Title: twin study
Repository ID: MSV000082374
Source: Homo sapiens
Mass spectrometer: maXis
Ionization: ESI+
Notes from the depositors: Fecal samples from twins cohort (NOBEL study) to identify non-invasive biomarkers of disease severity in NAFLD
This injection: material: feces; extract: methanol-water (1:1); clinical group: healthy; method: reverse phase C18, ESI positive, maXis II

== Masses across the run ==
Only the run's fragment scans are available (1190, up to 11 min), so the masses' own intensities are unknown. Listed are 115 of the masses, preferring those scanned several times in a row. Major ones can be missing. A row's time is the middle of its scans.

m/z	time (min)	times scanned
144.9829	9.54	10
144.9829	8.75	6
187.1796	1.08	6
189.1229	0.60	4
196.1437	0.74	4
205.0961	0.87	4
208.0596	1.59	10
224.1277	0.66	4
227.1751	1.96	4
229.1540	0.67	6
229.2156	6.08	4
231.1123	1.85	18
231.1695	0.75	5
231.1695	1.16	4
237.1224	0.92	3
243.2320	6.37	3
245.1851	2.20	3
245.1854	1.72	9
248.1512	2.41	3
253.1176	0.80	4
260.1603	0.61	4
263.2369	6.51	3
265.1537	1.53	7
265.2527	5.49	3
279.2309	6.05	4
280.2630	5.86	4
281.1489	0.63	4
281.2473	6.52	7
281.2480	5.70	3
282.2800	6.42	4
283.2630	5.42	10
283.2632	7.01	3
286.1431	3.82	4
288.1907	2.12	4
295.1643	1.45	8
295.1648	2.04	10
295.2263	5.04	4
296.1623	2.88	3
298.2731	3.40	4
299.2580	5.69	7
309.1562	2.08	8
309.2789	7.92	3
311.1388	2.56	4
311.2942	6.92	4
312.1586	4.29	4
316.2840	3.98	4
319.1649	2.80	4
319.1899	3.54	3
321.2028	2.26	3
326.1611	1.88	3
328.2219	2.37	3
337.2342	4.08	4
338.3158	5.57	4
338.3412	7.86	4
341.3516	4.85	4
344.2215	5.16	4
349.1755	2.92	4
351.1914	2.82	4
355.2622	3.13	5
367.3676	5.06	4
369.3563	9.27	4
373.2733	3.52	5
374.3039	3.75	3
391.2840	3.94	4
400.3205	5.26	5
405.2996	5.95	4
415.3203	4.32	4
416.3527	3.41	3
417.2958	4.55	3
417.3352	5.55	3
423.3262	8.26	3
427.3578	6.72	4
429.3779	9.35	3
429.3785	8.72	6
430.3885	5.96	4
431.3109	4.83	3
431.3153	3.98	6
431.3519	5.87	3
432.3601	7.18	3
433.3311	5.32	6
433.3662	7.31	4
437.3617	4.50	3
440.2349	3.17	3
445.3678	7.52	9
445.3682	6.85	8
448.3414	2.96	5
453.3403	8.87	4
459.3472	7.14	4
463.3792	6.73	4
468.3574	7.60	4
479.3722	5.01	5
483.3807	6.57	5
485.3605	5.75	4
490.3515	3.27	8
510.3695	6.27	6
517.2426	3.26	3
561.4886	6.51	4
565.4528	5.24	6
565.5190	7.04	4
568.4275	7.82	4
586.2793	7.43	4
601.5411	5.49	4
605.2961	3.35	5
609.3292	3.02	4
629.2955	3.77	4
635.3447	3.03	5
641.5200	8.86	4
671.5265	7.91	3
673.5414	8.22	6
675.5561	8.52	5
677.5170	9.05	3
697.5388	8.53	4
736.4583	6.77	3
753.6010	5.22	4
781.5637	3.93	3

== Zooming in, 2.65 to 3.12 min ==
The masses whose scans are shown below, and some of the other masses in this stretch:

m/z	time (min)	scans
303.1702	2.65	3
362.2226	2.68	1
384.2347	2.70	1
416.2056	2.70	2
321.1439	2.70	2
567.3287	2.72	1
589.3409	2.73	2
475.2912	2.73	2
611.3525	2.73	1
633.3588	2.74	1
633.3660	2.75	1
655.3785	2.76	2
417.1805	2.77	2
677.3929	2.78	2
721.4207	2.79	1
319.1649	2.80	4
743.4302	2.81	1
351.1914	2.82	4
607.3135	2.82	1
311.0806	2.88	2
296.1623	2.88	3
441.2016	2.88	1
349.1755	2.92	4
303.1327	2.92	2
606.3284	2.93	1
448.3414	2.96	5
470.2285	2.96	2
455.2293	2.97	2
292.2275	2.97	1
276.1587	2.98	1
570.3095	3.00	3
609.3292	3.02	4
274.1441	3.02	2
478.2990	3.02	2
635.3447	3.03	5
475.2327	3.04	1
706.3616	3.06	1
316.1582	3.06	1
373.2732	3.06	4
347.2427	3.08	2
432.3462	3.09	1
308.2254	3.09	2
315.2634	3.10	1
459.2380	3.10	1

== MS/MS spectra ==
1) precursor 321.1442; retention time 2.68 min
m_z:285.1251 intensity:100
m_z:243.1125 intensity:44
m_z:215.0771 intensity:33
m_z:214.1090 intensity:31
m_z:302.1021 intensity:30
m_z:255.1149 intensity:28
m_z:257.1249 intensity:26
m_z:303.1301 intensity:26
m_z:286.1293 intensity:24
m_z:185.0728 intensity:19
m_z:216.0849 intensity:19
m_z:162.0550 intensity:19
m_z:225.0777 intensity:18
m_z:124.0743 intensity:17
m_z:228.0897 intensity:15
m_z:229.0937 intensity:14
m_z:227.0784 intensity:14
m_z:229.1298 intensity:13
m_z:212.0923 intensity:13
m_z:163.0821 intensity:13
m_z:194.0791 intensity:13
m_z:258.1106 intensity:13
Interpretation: Best ion formula, uncertain: C16H21N2O5+. Confidence 0.53.
Fragment ions:
- 124.0743 = C7H10NO+
- 162.0550 = C9H8NO2+
- 194.0791 = C10H12NO3+
- 216.0849 = C9H14NO5+
- 227.0784 = C13H11N2O2+
- 229.0937 = C13H13N2O2+ loss of C3H8O3
- 243.1125 = C14H15N2O2+ loss of C2H6O3
- 257.1249 = C15H17N2O2+ loss of CH2O2 + H2O
- 258.1106 = C15H16NO3+ loss of CH5NO2
- 303.1301 = C16H19N2O4+ loss of H2O
Possible structures for C16H20N2O5 [M+H]+ (probability):
- Cc1ncc(CO)c(Cc2nc(C)c(O)c(CO)c2CO)c1O, p=0.14
- Cc1ncc(CO)c(C(CO)c2[nH]cc(C)c(=O)c2CO)c1O, p=0.04
- 5-(3-carboxypropanoylamino)-2-piperidin-1-ylbenzoic acid, O=C(O)CCC(=O)Nc1ccc(N2CCCCC2)c(C(=O)O)c1, p=0.03
- other, p=0.79

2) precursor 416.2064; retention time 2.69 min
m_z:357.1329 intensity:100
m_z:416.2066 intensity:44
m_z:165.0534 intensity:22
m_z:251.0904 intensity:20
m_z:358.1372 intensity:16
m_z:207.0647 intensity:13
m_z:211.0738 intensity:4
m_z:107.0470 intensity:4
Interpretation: Best ion formula, uncertain: C23H30NO6+. Confidence 0.82.
Fragment ions:
- 107.0470 = C7H7O+
- 165.0534 = C9H9O3+
- 207.0647 = C11H11O4+
- 211.0738 = C14H11O2+
- 251.0904 = C13H15O5+
- 357.1329 = C20H21O6+ loss of C3H9N
- 416.2066 = C23H30NO6+ (precursor)

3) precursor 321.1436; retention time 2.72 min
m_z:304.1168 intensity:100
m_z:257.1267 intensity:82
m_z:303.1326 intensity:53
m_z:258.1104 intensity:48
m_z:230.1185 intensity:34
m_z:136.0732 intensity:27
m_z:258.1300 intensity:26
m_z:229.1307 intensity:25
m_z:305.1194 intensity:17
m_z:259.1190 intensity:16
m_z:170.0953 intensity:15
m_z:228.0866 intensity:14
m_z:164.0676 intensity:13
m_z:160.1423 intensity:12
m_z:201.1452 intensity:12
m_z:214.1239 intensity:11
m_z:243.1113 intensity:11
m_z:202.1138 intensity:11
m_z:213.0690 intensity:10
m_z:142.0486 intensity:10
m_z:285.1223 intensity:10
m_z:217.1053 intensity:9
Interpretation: Best ion formula, uncertain: C16H21N2O5+. Confidence 0.80.
Fragment ions:
- 142.0486 = C6H8NO3+
- 170.0953 = C12H12N+
- 217.1053 = C10H17O5+
- 228.0866 = C10H14NO5+ loss of C6H7N
- 229.1307 = C14H17N2O+ loss of C2H4O4
- 243.1113 = C14H15N2O2+ loss of C2H6O3
- 257.1267 = C15H17N2O2+ loss of CH2O2 + H2O
- 258.1104 = C15H16NO3+ loss of CH5NO2
- 285.1223 = C16H17N2O3+ loss of 2 H2O
- 303.1326 = C16H19N2O4+ loss of H2O
- 304.1168 = C16H18NO5+ loss of NH3

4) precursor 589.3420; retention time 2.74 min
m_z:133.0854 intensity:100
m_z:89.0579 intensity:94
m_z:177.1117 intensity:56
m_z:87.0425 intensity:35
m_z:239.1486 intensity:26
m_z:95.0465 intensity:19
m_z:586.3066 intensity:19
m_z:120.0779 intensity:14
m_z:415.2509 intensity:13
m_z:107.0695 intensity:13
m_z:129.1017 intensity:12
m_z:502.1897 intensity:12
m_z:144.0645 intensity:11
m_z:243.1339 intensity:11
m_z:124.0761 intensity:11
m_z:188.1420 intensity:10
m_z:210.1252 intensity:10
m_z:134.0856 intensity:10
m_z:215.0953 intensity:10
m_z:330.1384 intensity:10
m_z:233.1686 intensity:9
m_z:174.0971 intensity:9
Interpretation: Small ions: 144.0645 C6H10NO3+, 124.0761 C7H10NO+, 107.0695 C4H11O3+, 89.0579 C4H9O2+, 87.0425 C4H7O2+.

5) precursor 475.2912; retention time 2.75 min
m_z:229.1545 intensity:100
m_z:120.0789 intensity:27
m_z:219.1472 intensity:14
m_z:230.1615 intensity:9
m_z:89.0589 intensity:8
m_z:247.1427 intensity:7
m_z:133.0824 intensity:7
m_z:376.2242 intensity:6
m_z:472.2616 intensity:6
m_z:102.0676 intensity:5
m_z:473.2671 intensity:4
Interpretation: C25H39N4O5+; most likely C25H38N4O5 as [M+H]+. No structure assigned. Confidence 0.95.
Fragment ions:
- 120.0789 = C8H10N+
- 219.1472 = C13H19N2O+
- 229.1545 = C11H21N2O3+
- 247.1427 = C14H19N2O2+
Possible structures for C25H38N4O5 [M+H]+ (probability):
- CCC(C)C(NC(=O)C1CCCN1C(=O)C(Cc1ccccc1)NC(=O)C(N)C(C)C)C(=O)O (in silico), p=0.12
- CC(C)CC(NC(=O)C1CCCN1C(=O)C(Cc1ccccc1)NC(=O)C(N)C(C)C)C(=O)O (in silico), p=0.05
- other, p=0.83

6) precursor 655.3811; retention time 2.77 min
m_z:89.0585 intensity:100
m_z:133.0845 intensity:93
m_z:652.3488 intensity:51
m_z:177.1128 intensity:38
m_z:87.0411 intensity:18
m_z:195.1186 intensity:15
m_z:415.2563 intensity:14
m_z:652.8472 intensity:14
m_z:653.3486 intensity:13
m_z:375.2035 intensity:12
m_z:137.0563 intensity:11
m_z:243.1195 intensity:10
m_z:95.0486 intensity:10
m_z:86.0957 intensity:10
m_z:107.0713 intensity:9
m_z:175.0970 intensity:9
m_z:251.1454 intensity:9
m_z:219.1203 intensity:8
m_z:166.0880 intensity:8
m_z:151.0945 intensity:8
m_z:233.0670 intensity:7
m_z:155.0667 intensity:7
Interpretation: Small ions: 89.0585 C4H9O2+, 86.0957 C5H12N+.

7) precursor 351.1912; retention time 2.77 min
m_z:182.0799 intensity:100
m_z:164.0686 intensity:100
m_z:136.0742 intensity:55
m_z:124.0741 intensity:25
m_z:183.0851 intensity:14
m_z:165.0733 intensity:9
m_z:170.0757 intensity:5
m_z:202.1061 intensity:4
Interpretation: Best ion formula, uncertain: C18H27N2O5+. A better scan would help confirm this. Confidence 0.73.
Fragment ions:
- 124.0741 = C7H10NO+
- 136.0742 = C8H10NO+
- 164.0686 = C9H10NO2+
- 182.0799 = C9H12NO3+
- 202.1061 = C9H16NO4+

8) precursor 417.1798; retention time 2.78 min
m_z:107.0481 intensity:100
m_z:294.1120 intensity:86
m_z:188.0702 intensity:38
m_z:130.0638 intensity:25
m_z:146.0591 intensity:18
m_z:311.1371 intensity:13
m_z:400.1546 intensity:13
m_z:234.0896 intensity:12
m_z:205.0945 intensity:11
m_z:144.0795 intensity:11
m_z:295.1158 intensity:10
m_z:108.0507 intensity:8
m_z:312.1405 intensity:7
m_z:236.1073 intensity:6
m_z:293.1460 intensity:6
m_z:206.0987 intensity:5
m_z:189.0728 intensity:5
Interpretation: C25H25N2O4+; most likely C25H24N2O4 as [M+H]+. No structure assigned. Confidence 0.97.
Fragment ions:
- 107.0481 = C7H7O+
- 130.0638 = C9H8N+
- 144.0795 = C10H10N+
- 146.0591 = C9H8NO+
- 188.0702 = C11H10NO2+
- 205.0945 = C11H13N2O2+
- 234.0896 = C16H12NO+
- 236.1073 = C16H14NO+
- 294.1120 = C18H16NO3+
- 311.1371 = C18H19N2O3+
- 400.1546 = C25H22NO4+ loss of NH3

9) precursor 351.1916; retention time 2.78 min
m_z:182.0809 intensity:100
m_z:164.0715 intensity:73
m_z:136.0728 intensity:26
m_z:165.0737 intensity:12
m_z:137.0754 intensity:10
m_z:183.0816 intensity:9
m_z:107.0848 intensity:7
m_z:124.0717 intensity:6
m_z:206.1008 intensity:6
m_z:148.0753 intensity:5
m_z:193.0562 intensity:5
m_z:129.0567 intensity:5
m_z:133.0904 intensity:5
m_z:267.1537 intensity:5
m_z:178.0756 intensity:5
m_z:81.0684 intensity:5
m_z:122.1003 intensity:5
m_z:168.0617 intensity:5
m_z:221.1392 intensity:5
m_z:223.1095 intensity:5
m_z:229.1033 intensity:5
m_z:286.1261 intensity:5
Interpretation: C18H27N2O5+; most likely C18H26N2O5 as [M+H]+. No structure assigned. A better scan would help confirm this. Confidence 0.74.
Fragment ions:
- 81.0684 = C6H9+
- 107.0848 = C8H11+
- 148.0753 = C9H10NO+
- 182.0809 = C9H12NO3+
- 206.1008 = C8H16NO5+
- 223.1095 = C16H15O+
- 229.1033 = C11H17O5+

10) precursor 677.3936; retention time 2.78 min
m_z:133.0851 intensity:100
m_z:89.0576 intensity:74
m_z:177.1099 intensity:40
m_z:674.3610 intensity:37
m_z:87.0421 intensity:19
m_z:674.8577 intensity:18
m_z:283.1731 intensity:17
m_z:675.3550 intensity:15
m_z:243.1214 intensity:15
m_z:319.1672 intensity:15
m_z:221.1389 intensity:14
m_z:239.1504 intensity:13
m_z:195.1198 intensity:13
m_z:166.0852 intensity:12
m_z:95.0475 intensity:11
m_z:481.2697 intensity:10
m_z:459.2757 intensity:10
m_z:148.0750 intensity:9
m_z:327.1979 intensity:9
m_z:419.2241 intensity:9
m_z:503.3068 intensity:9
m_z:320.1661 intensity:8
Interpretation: Small ions: 87.0421 C4H7O2+.

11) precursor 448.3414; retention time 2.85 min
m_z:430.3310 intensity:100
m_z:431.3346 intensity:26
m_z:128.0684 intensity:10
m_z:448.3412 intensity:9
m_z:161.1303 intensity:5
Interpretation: Composition C27H46NO4+; not identified further. Confidence 1.00. Likely class: Steroids and steroid derivatives.
Fragment ions:
- 128.0684 = C6H10NO2+
- 161.1303 = C12H17+
- 430.3310 = C27H44NO3+ loss of H2O
- 448.3412 = C27H46NO4+ (precursor)

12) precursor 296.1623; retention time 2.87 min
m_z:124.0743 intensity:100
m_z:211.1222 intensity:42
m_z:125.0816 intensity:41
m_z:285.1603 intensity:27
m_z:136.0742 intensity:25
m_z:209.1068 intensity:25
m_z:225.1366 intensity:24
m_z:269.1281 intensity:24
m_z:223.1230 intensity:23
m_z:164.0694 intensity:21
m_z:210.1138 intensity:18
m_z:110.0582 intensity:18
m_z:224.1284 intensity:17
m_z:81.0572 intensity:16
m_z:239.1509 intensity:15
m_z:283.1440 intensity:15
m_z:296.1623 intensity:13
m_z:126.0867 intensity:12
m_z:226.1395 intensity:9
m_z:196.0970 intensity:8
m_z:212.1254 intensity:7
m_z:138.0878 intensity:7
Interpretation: Best ion formula, uncertain: C19H22NO2+. This ion alone may not settle the call. Some main peaks are unassigned, so the spectrum may be mixed.

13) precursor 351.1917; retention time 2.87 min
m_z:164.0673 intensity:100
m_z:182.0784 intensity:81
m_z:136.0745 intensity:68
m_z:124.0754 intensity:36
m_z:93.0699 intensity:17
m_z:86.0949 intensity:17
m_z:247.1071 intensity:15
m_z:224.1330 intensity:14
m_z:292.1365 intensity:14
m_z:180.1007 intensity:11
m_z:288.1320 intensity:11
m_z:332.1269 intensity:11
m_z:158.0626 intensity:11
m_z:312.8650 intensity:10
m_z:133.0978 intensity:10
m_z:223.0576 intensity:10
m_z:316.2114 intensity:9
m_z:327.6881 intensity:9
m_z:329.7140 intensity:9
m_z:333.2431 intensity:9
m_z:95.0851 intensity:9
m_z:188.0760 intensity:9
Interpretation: Best ion formula, uncertain: C18H27N2O5+. Confidence 0.56.
Fragment ions:
- 86.0949 = C5H12N+
- 93.0699 = C7H9+
- 95.0851 = C7H11+
- 124.0754 = C7H10NO+
- 136.0745 = C8H10NO+
- 180.1007 = C10H14NO2+
- 182.0784 = C9H12NO3+
- 223.0576 = C11H11O5+
- 247.1071 = C13H15N2O3+
Possible structures for C18H26N2O5 [M+H]+ (probability):
- CN(C)c1ccc(C(=O)OCC(=O)NC2CCCCC(O)C2)cc1O (in silico), p=0.17
- other, p=0.83

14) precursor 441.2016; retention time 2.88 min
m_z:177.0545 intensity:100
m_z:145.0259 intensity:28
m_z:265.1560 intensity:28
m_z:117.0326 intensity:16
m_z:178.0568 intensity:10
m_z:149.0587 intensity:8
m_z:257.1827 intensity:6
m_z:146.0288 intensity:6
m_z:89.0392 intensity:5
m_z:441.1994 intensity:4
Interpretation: Formula C24H28N2O6, ion [M+H]+. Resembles Diferuloyl putrescine (COc1cc(C=CC(=O)NCCCCNC(=O)C=Cc2ccc(O)c(OC)c2)ccc1O) but not peak for peak; possibly an isomer.
Fragment ions:
- 117.0326 = C8H5O+
- 145.0259 = C9H5O2+
- 149.0587 = C9H9O2+
- 177.0545 = C10H9O3+
- 265.1560 = C19H21O+
- 441.1994 = C24H29N2O6+ (precursor)

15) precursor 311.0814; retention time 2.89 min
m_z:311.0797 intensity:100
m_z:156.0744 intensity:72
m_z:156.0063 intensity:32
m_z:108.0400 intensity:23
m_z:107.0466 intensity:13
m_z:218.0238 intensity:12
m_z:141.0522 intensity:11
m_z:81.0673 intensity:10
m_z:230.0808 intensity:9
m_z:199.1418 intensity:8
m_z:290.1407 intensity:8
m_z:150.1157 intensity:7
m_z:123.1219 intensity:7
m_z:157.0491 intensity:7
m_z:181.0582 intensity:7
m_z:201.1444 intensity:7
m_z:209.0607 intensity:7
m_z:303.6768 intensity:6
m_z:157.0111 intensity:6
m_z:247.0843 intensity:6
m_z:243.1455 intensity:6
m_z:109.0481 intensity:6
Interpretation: [M+H]+ of C12H14N4O4S; best candidate, uncertain: Sulfadimethoxine, COc1cc(NS(=O)(=O)c2ccc(N)cc2)nc(OC)n1. Confidence 0.58.
Fragment ions:
- 109.0481 = C3H9O4+
- 156.0744 = C6H10N3O2+
- 181.0582 = C8H9N2O3+
- 311.0797 = C12H15N4O4S+ (precursor)
Possible structures for C12H14N4O4S [M+H]+ (probability):
- Sulfadimethoxine, COc1cc(NS(=O)(=O)c2ccc(N)cc2)nc(OC)n1, p=0.58
- sulphamoprine, COc1cc(OC)nc(NS(=O)(=O)c2ccc(N)cc2)n1, p=0.15
- Sulfadoxine, COc1ncnc(NS(=O)(=O)c2ccc(N)cc2)c1OC, p=0.07
- other, p=0.20

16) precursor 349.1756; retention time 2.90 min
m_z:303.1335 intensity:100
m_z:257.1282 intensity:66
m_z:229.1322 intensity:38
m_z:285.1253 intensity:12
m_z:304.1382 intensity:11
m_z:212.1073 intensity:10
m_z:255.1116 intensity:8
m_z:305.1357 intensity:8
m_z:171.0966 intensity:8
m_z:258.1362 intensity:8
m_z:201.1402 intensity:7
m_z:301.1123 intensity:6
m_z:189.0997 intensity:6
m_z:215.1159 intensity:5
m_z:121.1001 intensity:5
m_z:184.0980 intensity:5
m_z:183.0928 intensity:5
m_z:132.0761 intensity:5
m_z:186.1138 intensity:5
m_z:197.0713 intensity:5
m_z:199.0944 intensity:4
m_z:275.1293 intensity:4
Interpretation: C18H25N2O5+; most likely C18H24N2O5 as [M+H]+. No structure assigned. A better scan would help confirm this. Confidence 0.73.
Fragment ions:
- 121.1001 = C9H13+
- 189.0997 = C11H13N2O+
- 199.0944 = C10H15O4+
- 212.1073 = C14H14NO+
- 215.1159 = C13H15N2O+
- 229.1322 = C14H17N2O+
- 255.1116 = C15H15N2O2+
- 257.1282 = C15H17N2O2+ loss of C3H8O3
- 303.1335 = C16H19N2O4+ loss of C2H6O

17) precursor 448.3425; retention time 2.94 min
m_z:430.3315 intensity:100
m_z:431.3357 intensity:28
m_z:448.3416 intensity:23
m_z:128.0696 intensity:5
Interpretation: Composition C27H46NO4+; not identified further. Confidence 1.00.
Fragment ions:
- 128.0696 = C6H10NO2+
- 430.3315 = C27H44NO3+ loss of H2O
- 448.3416 = C27H46NO4+ (precursor)

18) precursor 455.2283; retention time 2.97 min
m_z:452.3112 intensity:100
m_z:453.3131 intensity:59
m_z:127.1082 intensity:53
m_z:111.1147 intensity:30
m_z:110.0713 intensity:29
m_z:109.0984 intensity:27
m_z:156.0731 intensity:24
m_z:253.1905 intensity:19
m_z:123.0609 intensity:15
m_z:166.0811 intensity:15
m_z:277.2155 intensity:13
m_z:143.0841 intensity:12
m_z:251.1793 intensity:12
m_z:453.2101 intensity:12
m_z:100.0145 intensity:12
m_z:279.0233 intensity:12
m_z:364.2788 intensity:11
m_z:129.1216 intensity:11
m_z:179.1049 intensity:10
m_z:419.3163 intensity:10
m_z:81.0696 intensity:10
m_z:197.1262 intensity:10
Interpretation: Small ions: 111.1147 C8H15+, 81.0696 C6H9+.

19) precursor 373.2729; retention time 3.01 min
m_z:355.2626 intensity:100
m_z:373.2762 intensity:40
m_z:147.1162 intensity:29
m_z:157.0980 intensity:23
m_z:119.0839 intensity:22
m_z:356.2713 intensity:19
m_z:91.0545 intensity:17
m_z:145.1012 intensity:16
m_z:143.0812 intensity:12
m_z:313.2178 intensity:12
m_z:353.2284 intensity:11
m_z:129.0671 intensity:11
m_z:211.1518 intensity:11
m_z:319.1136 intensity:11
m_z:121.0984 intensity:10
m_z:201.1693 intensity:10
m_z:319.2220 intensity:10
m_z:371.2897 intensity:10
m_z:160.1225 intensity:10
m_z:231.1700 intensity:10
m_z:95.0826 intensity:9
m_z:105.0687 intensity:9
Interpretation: Composition C24H37O3+; not identified further. Confidence 0.97.
Fragment ions:
- 91.0545 = C7H7+
- 105.0687 = C8H9+
- 119.0839 = C9H11+
- 145.1012 = C11H13+
- 147.1162 = C11H15+
- 319.2220 = C20H31O3+ loss of C4H6
- 355.2626 = C24H35O2+ loss of H2O

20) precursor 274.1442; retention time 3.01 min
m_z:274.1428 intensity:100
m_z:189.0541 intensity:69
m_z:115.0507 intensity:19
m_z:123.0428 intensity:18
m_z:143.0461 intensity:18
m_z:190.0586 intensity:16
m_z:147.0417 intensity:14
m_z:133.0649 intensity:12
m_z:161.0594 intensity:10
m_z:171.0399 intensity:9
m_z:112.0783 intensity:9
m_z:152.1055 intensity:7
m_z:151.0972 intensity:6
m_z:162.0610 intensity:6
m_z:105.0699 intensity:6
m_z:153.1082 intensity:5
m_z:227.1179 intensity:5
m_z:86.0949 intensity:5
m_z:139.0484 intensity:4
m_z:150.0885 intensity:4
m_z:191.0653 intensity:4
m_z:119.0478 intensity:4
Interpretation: Composition C16H20NO3+; not identified further. Confidence 1.00.
Fragment ions:
- 86.0949 = C5H12N+
- 105.0699 = C8H9+
- 119.0478 = C8H7O+
- 123.0428 = C7H7O2+
- 133.0649 = C9H9O+
- 147.0417 = C9H7O2+
- 152.1055 = C9H14NO+
- 161.0594 = C10H9O2+
- 189.0541 = C11H9O3+ loss of C5H11N
- 274.1428 = C16H20NO3+ (precursor)

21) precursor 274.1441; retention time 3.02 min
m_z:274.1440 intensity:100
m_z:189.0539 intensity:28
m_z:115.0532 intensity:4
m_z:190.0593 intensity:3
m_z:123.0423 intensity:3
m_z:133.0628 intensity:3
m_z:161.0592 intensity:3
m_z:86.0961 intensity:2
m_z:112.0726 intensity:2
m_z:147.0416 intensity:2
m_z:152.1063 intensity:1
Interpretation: Composition C16H20NO3+; not identified further. Confidence 1.00.
Fragment ions:
- 86.0961 = C5H12N+
- 115.0532 = C9H7+
- 123.0423 = C7H7O2+
- 133.0628 = C9H9O+
- 147.0416 = C9H7O2+
- 152.1063 = C9H14NO+
- 161.0592 = C10H9O2+
- 189.0539 = C11H9O3+ loss of C5H11N
- 274.1440 = C16H20NO3+ (precursor)

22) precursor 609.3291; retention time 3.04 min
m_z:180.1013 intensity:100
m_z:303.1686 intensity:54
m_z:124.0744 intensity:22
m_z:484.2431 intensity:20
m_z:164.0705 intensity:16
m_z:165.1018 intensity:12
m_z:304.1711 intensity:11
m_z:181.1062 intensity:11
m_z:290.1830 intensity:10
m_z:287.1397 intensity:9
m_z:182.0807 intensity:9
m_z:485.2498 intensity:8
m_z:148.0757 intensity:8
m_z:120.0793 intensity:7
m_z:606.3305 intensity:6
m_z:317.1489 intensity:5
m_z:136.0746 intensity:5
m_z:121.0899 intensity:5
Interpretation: C33H45N4O7+; most likely C33H44N4O7 as [M+H]+. No structure assigned. Confidence 0.92. Likely class: Tetrapyrroles and derivatives.
Fragment ions:
- 120.0793 = C8H10N+
- 124.0744 = C7H10NO+
- 136.0746 = C8H10NO+
- 148.0757 = C9H10NO+
- 164.0705 = C9H10NO2+
- 165.1018 = C9H13N2O+
- 180.1013 = C10H14NO2+
- 182.0807 = C9H12NO3+
- 287.1397 = C21H19O+
- 290.1830 = C16H24N3O2+
- 303.1686 = C17H23N2O3+
- 485.2498 = C28H37O7+

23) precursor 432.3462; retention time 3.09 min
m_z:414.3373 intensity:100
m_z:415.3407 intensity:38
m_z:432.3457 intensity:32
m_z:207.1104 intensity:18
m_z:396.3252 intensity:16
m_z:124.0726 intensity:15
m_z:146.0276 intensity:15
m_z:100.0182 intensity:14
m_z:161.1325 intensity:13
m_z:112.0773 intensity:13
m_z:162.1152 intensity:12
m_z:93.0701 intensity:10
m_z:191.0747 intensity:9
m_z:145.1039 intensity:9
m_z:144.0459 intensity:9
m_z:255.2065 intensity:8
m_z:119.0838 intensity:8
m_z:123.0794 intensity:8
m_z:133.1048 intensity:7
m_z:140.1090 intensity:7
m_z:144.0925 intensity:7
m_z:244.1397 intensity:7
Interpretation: Composition C27H46NO3+; not identified further. Confidence 0.94.
Fragment ions:
- 93.0701 = C7H9+
- 119.0838 = C9H11+
- 123.0794 = C8H11O+
- 161.1325 = C12H17+
- 396.3252 = C27H42NO+ loss of 2 H2O
- 414.3373 = C27H44NO2+ loss of H2O
- 432.3457 = C27H46NO3+ (precursor)

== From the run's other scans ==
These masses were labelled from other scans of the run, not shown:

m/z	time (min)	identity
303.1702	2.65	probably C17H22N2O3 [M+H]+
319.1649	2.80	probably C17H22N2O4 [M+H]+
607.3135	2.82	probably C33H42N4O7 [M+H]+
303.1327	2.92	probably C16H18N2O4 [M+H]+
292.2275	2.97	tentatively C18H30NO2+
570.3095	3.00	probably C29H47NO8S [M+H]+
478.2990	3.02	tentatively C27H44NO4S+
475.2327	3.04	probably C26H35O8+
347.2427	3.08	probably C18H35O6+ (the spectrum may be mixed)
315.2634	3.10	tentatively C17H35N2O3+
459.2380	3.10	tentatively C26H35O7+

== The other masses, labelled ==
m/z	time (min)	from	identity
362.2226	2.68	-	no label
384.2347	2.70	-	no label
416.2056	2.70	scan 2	tentatively C23H30NO6+
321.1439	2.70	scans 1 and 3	tentatively C16H21N2O5+
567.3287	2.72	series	probably an ethoxylated polymer, one of a series 44.026 Da apart in neutral mass
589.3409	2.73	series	probably an ethoxylated polymer, one of a series 44.026 Da apart in neutral mass
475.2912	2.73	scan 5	probably C25H38N4O5 [M+H]+
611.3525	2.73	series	probably an ethoxylated polymer, one of a series 44.026 Da apart in neutral mass
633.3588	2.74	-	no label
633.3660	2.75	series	probably an ethoxylated polymer, one of a series 44.026 Da apart in neutral mass
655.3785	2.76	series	probably an ethoxylated polymer, one of a series 44.026 Da apart in neutral mass
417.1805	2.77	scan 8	probably C25H24N2O4 [M+H]+
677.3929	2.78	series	probably an ethoxylated polymer, one of a series 44.026 Da apart in neutral mass
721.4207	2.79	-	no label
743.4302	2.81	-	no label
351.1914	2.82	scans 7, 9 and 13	probably C18H26N2O5 [M+H]+
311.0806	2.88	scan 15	tentatively Sulfadimethoxine, C12H14N4O4S [M+H]+, often an added standard
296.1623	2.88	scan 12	tentatively C19H22NO2+ (the spectrum may be mixed)
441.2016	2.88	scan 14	tentatively Diferuloyl putrescine or an isomer, C24H28N2O6 [M+H]+
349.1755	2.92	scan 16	probably C18H24N2O5 [M+H]+
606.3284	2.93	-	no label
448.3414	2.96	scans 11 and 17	C27H46NO4+
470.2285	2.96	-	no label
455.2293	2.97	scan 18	no label
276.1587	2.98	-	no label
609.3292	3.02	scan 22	probably C33H44N4O7 [M+H]+
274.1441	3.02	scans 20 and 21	C16H20NO3+
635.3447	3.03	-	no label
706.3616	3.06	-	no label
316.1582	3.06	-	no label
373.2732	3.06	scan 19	C24H37O3+
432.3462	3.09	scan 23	C27H46NO3+
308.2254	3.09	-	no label